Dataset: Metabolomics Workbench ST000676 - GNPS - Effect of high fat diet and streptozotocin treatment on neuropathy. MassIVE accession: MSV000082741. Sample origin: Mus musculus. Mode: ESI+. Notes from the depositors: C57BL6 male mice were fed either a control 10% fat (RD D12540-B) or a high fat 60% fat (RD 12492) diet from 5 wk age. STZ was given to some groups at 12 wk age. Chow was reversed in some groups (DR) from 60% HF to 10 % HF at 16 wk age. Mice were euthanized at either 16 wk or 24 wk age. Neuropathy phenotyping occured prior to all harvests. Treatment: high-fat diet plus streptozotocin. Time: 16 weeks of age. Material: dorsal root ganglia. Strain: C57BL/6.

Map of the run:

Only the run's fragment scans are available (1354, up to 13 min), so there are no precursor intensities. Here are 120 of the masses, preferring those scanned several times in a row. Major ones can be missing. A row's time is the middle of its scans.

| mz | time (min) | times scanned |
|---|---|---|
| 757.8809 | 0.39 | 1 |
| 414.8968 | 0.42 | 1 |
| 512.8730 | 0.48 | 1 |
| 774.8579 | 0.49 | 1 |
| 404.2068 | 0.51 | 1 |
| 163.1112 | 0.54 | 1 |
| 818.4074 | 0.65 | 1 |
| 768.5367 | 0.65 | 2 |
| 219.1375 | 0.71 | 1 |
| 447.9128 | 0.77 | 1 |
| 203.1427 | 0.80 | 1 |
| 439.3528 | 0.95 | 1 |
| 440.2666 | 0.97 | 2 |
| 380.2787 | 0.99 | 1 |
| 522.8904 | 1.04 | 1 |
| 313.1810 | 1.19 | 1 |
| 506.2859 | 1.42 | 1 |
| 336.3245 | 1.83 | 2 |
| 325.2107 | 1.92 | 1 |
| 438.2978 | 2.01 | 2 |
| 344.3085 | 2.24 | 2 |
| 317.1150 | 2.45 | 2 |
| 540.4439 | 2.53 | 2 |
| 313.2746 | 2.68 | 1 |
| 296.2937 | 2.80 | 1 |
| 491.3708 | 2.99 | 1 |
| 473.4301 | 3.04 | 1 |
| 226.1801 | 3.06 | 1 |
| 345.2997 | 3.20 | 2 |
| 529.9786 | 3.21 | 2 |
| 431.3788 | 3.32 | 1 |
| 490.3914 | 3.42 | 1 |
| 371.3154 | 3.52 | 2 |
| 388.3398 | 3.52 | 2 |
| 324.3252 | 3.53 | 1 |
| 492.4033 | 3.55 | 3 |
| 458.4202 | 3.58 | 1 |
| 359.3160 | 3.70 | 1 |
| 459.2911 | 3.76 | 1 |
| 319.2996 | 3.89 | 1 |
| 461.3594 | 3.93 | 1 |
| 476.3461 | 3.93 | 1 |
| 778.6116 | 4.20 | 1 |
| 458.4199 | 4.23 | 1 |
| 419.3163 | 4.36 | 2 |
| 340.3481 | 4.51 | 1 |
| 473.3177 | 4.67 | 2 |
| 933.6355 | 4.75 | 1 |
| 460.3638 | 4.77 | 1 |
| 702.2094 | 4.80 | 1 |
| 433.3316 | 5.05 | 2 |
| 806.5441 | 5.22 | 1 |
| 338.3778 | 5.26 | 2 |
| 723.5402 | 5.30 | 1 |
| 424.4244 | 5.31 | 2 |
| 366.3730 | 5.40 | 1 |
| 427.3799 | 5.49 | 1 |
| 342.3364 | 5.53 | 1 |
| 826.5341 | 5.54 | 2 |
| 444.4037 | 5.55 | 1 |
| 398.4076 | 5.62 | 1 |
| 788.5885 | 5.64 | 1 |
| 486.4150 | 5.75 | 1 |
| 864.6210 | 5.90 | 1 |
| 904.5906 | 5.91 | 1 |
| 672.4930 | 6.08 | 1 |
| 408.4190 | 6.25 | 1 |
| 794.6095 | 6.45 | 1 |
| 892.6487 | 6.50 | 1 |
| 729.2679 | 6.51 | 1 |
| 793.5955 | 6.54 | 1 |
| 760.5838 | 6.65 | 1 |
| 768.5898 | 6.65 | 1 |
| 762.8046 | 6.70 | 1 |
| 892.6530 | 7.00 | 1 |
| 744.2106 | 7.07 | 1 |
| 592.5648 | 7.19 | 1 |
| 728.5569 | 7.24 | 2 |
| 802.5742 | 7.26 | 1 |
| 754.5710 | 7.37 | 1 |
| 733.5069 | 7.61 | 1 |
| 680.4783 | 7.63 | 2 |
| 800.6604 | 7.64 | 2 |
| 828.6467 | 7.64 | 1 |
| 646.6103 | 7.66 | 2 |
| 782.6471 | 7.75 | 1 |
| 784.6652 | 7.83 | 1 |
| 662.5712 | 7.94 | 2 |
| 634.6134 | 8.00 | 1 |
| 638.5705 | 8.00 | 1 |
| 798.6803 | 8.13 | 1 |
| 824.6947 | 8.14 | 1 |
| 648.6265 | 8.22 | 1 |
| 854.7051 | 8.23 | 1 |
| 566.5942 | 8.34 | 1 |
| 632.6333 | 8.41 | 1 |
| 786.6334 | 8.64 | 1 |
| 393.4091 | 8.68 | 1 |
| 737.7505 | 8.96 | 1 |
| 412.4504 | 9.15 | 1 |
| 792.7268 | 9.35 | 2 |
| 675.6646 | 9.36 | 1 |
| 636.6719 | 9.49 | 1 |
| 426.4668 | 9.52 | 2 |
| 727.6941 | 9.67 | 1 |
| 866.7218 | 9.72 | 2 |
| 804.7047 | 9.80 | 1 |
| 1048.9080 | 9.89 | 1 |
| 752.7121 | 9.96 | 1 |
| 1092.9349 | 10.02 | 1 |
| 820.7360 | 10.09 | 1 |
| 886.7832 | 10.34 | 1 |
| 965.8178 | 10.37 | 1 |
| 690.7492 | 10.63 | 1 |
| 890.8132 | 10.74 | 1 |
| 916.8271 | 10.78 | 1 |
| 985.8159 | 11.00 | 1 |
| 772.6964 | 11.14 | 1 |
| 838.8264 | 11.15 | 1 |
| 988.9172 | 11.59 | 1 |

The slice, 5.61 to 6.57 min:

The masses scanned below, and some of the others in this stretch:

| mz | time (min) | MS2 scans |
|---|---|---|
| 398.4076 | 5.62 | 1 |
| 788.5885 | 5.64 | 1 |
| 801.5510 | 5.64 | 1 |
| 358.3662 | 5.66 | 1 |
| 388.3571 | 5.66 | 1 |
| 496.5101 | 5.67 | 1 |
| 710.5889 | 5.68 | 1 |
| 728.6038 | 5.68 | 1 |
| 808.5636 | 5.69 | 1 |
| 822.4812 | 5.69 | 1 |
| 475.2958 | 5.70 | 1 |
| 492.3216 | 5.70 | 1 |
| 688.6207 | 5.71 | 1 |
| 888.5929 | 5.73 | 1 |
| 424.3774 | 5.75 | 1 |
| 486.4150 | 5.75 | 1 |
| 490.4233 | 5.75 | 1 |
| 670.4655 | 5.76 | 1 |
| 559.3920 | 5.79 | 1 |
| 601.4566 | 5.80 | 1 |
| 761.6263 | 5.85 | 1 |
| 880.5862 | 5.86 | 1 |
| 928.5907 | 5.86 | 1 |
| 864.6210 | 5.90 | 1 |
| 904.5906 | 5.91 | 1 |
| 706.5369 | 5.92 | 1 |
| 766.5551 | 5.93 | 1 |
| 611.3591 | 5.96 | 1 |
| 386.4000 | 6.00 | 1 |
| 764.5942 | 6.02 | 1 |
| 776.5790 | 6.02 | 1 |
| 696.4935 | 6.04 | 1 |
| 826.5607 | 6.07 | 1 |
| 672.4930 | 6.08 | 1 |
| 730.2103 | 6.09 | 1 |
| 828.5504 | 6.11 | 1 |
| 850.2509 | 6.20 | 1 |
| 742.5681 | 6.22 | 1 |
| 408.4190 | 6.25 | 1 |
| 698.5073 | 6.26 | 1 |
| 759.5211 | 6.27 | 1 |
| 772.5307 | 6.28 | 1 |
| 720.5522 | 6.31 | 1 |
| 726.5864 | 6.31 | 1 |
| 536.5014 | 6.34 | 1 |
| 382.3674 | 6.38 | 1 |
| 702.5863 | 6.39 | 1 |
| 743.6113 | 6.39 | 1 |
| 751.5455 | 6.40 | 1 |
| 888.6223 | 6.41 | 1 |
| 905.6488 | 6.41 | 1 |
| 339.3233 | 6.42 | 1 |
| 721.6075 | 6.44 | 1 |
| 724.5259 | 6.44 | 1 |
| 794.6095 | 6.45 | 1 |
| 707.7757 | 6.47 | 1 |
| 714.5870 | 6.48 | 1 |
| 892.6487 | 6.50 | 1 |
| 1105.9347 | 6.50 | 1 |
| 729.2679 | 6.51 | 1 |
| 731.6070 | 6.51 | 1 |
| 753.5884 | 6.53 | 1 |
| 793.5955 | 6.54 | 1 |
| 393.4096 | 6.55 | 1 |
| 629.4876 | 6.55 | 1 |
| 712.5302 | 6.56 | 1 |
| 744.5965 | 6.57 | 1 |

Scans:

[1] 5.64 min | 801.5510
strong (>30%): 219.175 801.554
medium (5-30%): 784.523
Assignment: [M+NH4]+ of C48H69N3O6; best candidate, uncertain: Irganox 3114, CC(C)(C)c1cc(Cn2c(=O)n(Cc3cc(C(C)(C)C)c(O)c(C(C)(C)C)c3)c(=O)n(Cc3cc(C(C)(C)C)c(O)c(C(C)(C)C)c3)c2=O)cc(C(C)(C)C)c1O. (p = 0.65).
Peaks:
219.175 C15H23O+
784.523 C48H70N3O6+ (loss of NH3)
801.554 C48H73N4O6+ (precursor)
Structure candidates for C48H69N3O6 [M+NH4]+, most likely first:
Irganox 3114, CC(C)(C)c1cc(Cn2c(=O)n(Cc3cc(C(C)(C)C)c(O)c(C(C)(C)C)c3)c(=O)n(Cc3cc(C(C)(C)C)c(O)c(C(C)(C)C)c3)c2=O)cc(C(C)(C)C)c1O 65%
something else 35%

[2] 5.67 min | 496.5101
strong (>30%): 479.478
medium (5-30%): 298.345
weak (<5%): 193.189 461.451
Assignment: Best ion formula, uncertain: C32H66NO2+. A better scan would help confirm this.

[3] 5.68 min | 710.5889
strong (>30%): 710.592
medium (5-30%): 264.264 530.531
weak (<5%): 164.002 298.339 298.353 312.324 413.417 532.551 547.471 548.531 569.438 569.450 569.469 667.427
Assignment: The ion is C42H80NO7+.

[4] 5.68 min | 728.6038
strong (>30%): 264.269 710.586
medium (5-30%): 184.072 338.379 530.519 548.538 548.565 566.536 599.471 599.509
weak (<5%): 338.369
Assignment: HexCer 18:1;O2/18:0, C42H81NO8, [M+H]+; hexosylceramide by its class-specific fragments.
Peaks:
264.269 C18H34N+
338.379 C23H48N+
530.519 C32H68NO4+ (loss of C10H14O4)
548.538 C36H70NO2+ (loss of C6H12O6)

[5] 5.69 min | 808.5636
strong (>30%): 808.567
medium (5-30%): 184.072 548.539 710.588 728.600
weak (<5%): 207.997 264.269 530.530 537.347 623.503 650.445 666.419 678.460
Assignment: Losses from the precursor: HPO3 to 728.600, H3PO4 to 710.588.

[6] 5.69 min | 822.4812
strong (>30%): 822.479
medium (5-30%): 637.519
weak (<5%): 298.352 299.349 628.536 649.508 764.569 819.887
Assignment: Comes out with scan 1, and together they fit one molecule, C48H69N3O6, as [M+NH4]+ there and [M+K]+ here. That would make the ion C48H69KN3O6+.

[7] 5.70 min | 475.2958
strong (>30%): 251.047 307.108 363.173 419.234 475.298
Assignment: [M+H]+ of C28H43O4P; best candidate, uncertain: bis(2,4-ditert-butylphenyl) hydrogen phosphate, CC(C)(C)c1ccc(OP(=O)(O)Oc2ccc(C(C)(C)C)cc2C(C)(C)C)c(C(C)(C)C)c1. (p = 0.59).
Peaks:
251.047 C12H12O4P+
307.108 C16H20O4P+ (loss of C12H24)
363.173 C20H28O4P+ (loss of C8H16)
419.234 C24H36O4P+ (loss of C4H8)
475.298 C28H44O4P+ (precursor)
Structure candidates for C28H43O4P [M+H]+, most likely first:
bis(2,4-ditert-butylphenyl) hydrogen phosphate, CC(C)(C)c1ccc(OP(=O)(O)Oc2ccc(C(C)(C)C)cc2C(C)(C)C)c(C(C)(C)C)c1 59%
something else 41%

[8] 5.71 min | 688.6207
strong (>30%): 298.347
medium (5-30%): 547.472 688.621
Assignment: Best ion formula, uncertain: C44H82NO4+. (p = 0.55).
Peaks:
298.347 C20H44N+
547.472 C35H63O4+ (loss of C9H19N)
688.621 C44H82NO4+ (precursor)

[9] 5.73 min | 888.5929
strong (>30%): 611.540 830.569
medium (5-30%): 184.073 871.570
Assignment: Ion C47H87NO12P+, likely [M+NH4]+ of C47H83O12P; structure open. A better scan would help confirm this. (p = 0.75).
Peaks:
184.073 C5H15NO4P+
611.540 C41H71O3+
830.569 C45H83O11P+•
871.570 C47H84O12P+ (loss of NH3)

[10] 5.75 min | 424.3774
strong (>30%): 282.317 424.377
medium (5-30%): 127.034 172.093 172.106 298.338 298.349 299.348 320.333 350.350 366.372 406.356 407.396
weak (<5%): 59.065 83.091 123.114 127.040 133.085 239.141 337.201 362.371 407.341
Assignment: Best ion formula, uncertain: C26H50NO3+. (p = 0.56).
Peaks:
282.317 C19H40N+ (loss of C7H10O3)
298.349 C20H44N+ (loss of C6H6O3)
320.333 C22H42N+ (loss of C4H8O3)
366.372 C24H48NO+ (loss of C2H2O2)
424.377 C26H50NO3+ (precursor)

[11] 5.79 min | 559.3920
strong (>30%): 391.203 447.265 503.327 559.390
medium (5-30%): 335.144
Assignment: Ion C34H56O4P+, likely [M+H]+ of C34H55O4P; structure open. (p = 0.78).
Peaks:
335.144 C18H24O4P+
391.203 C22H32O4P+ (loss of C12H24)
447.265 C26H40O4P+ (loss of C8H16)
503.327 C30H48O4P+ (loss of C4H8)
559.390 C34H56O4P+ (precursor)

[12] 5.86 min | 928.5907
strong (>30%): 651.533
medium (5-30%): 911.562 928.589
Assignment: A weak lead: PI 40:6, C49H83O13P, [M+NH4]+. (p = 0.58).
Peaks:
911.562 C49H84O13P+ (loss of NH3)
928.589 C49H87NO13P+ (precursor)

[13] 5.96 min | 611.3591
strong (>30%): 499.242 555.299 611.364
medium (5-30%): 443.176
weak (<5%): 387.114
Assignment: Best ion formula, uncertain: C40H52O3P+. (p = 0.66).
Peaks:
387.114 C24H20O3P+
443.176 C28H28O3P+ (loss of C12H24)
499.242 C32H36O3P+ (loss of C8H16)
555.299 C36H44O3P+ (loss of C4H8)
611.364 C40H52O3P+ (precursor)
Structure candidates for C40H51O3P [M+H]+, most likely first:
CC(C)(C)c1ccc(OP(Oc2ccc(-c3ccccc3)cc2)Oc2ccc(C(C)(C)C)cc2C(C)(C)C)c(C(C)(C)C)c1 (in silico) 10%
something else 90%

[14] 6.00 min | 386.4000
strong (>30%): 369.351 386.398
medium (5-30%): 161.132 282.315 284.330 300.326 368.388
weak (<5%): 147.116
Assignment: The ion is C24H52NO2+.

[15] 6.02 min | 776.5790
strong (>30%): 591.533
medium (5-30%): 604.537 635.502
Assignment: Best ion formula, uncertain: C42H83NO9P+. A better scan would help confirm this. (p = 0.72).
Peaks:
591.533 C38H71O4+ (loss of C4H12NO5P)
635.502 C35H72O7P+ (loss of C7H11NO2)

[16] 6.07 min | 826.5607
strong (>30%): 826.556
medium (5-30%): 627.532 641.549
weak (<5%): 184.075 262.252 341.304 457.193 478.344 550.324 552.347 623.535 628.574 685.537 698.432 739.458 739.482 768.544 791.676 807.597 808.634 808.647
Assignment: Best ion formula, uncertain: C45H81NO10P+. (p = 0.73).
Peaks:
184.075 C12H10NO+
262.252 C18H32N+
341.304 C21H41O3+
478.344 C28H49NO3P+
552.347 C30H51NO6P+
641.549 C42H73O4+ (loss of C3H8NO6P)
739.458 C40H68O10P+ (loss of C5H13N)
826.556 C45H81NO10P+ (precursor)

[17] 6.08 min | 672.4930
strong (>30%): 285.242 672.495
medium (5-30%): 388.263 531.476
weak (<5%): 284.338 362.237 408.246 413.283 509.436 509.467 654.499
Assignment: A weak lead: PE O-32:3, C37H70NO7P, [M+H]+. (p = 0.65).
Peaks:
285.242 C17H33O3+
388.263 C20H39NO4P+
413.283 C23H42O4P+
531.476 C35H63O3+ (loss of C2H8NO4P)
672.495 C37H71NO7P+ (precursor)

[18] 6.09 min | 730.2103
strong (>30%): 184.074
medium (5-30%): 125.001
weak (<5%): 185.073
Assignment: Tentative formulas, best first: C31H41NO17P+ 0.08.

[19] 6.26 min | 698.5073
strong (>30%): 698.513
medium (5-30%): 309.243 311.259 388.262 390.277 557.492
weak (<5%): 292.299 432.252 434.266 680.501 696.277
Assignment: A weak lead: PE O-34:4, C39H72NO7P, [M+H]+. (p = 0.51).
Peaks:
292.299 C20H38N+
309.243 C19H33O3+
311.259 C19H35O3+
388.262 C20H39NO4P+
390.277 C20H41NO4P+
432.252 C21H39NO6P+
434.266 C21H41NO6P+
557.492 C37H65O3+ (loss of C2H8NO4P)
680.501 C39H71NO6P+ (loss of H2O)
698.513 C39H73NO7P+ (precursor)

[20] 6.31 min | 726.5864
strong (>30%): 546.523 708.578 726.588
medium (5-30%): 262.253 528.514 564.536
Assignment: A weak lead: HexCer 36:2;O2, C42H79NO8, [M+H]+. (p = 0.63).
Peaks:
262.253 C18H32N+
528.514 C36H66NO+ (loss of C6H14O7)
546.523 C36H68NO2+ (loss of C6H12O6)
564.536 C36H70NO3+ (loss of C6H10O5)
708.578 C42H78NO7+ (loss of H2O)
726.588 C42H80NO8+ (precursor)

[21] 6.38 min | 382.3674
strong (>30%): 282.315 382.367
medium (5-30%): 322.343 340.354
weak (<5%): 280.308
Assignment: Tentative formulas, best first: C24H48NO2+ 0.45.

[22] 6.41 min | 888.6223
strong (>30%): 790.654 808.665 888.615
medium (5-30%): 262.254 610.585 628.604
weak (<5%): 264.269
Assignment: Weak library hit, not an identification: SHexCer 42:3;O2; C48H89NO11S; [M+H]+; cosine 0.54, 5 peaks.

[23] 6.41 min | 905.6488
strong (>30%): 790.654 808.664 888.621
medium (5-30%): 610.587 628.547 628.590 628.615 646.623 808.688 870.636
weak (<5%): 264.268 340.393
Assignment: A weak lead: SHexCer 42:3;O2, C48H89NO11S, [M+NH4]+. (p = 0.52).
Peaks:
264.268 C18H34N+
340.393 C23H50N+
808.664 C48H90NO8+ (loss of H3NO3S)
808.688 C48H92N2O7+•
888.621 C48H90NO11S+ (loss of NH3)

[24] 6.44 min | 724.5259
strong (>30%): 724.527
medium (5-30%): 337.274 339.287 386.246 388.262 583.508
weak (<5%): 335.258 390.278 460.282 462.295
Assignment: The ion is C41H75NO7P+. (p = 1.00).
Peaks:
335.258 C21H35O3+
337.274 C21H37O3+
386.246 C20H37NO4P+
460.282 C23H43NO6P+
583.508 C39H67O3+ (loss of C2H8NO4P)
724.527 C41H75NO7P+ (precursor)

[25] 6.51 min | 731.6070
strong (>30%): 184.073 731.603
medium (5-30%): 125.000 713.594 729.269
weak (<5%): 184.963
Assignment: Lipid: SM 36:1;O2 (C41H83N2O6P, [M+H]+).
Peaks:
125.000 C2H6O4P+
184.073 C5H15NO4P+
713.594 C41H82N2O5P+ (loss of H2O)
731.603 C41H84N2O6P+ (precursor)

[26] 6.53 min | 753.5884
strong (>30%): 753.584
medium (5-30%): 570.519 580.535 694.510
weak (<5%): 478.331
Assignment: Comes out with scan 25, and the two masses fit one molecule, C41H83N2O6P, as [M+H]+ there and [M+Na]+ here. That would make the ion C41H83N2NaO6P+.

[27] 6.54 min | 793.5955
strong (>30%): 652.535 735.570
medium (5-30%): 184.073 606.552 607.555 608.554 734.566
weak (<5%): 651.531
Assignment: A weak lead: PC O-38:6, C46H82NO7P, [M+H]+. The selected precursor is its M+1 isotope peak. (p = 0.58)

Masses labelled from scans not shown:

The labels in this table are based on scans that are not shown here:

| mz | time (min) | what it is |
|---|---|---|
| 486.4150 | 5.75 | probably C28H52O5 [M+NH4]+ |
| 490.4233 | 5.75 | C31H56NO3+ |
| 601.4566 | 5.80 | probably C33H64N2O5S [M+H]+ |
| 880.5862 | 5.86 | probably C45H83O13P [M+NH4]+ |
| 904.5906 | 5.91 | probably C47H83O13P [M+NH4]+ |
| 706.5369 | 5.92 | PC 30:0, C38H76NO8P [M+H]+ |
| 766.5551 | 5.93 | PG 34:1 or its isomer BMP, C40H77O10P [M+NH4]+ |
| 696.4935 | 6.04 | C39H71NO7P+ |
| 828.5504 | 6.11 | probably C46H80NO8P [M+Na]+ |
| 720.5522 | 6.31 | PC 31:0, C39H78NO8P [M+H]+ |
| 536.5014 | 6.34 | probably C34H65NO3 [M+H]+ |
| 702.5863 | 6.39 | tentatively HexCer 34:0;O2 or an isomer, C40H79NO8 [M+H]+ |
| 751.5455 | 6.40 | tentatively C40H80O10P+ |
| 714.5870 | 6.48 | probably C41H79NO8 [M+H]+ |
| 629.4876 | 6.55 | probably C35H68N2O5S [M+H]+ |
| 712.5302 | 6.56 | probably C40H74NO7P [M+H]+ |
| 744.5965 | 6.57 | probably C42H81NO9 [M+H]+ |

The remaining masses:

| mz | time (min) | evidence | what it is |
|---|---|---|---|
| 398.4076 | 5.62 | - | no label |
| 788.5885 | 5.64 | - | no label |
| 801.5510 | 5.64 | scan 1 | tentatively Irganox 3114, C48H69N3O6 [M+NH4]+, usually a lab contaminant |
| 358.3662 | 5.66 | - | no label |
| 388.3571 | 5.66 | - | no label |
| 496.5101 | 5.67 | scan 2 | tentatively C32H66NO2+ |
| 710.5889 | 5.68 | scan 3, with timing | probably [M+H-H2O]+ of the molecule that gives 728.6038 (HexCer 18:1;O2/18:0) |
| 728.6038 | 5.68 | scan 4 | HexCer 18:1;O2/18:0, C42H81NO8 [M+H]+ |
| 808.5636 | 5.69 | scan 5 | no label |
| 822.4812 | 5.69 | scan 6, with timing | probably [M+K]+ of the molecule that gives 801.5510 (tentatively Irganox 3114), usually a lab contaminant |
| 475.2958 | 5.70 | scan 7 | tentatively bis(2,4-ditert-butylphenyl) hydrogen phosphate, C28H43O4P [M+H]+, usually a lab contaminant |
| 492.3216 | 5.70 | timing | probably [M+NH4]+ of the molecule that gives 475.2958 (C28H43O4P), usually a lab contaminant |
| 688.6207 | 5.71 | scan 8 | tentatively C44H82NO4+ |
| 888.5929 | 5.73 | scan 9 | probably C47H83O12P [M+NH4]+ |
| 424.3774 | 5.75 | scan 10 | tentatively C26H50NO3+ |
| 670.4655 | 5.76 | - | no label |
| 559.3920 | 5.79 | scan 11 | probably C34H55O4P [M+H]+ |
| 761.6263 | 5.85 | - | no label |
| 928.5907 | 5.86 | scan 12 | tentatively PI 40:6, C49H83O13P [M+NH4]+ |
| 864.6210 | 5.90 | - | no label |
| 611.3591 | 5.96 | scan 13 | tentatively C40H52O3P+ |
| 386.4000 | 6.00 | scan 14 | probably C24H52NO2+ |
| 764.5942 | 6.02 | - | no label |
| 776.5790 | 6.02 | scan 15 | tentatively C42H83NO9P+ |
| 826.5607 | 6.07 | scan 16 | tentatively C45H81NO10P+ |
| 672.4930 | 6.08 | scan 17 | tentatively PE O-32:3, C37H70NO7P [M+H]+ |
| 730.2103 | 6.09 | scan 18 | no label |
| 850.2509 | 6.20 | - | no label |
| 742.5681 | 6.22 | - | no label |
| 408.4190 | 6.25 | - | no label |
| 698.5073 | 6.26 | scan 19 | tentatively PE O-34:4, C39H72NO7P [M+H]+ |
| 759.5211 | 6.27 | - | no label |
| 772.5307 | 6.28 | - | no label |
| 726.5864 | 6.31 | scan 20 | tentatively HexCer 36:2;O2, C42H79NO8 [M+H]+ |
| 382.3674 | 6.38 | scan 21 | no label |
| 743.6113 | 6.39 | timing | probably [M+NH4]+ of the molecule that gives 726.5864 (tentatively HexCer 36:2;O2) |
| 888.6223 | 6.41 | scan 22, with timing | probably [M+H]+ of the molecule that gives 905.6488 (tentatively SHexCer 42:3;O2) |
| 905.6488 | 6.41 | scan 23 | tentatively SHexCer 42:3;O2, C48H89NO11S [M+NH4]+ |
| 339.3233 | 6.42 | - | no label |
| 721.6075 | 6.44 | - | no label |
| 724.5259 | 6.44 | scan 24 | C41H75NO7P+ |
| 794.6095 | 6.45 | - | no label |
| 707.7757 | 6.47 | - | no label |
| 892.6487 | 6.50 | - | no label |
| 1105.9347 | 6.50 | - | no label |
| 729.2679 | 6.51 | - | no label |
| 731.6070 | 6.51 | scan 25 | SM 36:1;O2, C41H83N2O6P [M+H]+ |
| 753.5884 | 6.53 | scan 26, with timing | probably [M+Na]+ of the molecule that gives 731.6070 (SM 36:1;O2) |
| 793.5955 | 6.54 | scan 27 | perhaps an isotope peak of C46H83NO7P+ |
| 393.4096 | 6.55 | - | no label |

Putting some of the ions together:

- At 5.64 min, 2 masses probably come from one molecule, tentatively Irganox 3114 (C48H69N3O6), usually a lab contaminant: 801.5510 [M+NH4]+ and 822.4812 [M+K]+.
- At 5.68 min, 2 masses probably come from one molecule, HexCer 18:1;O2/18:0 (C42H81NO8): 728.6038 [M+H]+ and 710.5889 [M+H-H2O]+.
- At 5.70 min, 2 masses probably come from one molecule, tentatively bis(2,4-ditert-butylphenyl) hydrogen phosphate (C28H43O4P), usually a lab contaminant: 475.2958 [M+H]+ and 492.3216 [M+NH4]+.
- At 6.31 min, 2 masses probably come from one molecule, tentatively HexCer 36:2;O2 (C42H79NO8): 726.5864 [M+H]+ and 743.6113 [M+NH4]+.
- At 6.41 min, 2 masses probably come from one molecule, tentatively SHexCer 42:3;O2 (C48H89NO11S): 905.6488 [M+NH4]+ and 888.6223 [M+H]+.
- At 6.51 min, 2 masses probably come from one molecule, SM 36:1;O2 (C41H83N2O6P): 731.6070 [M+H]+ and 753.5884 [M+Na]+.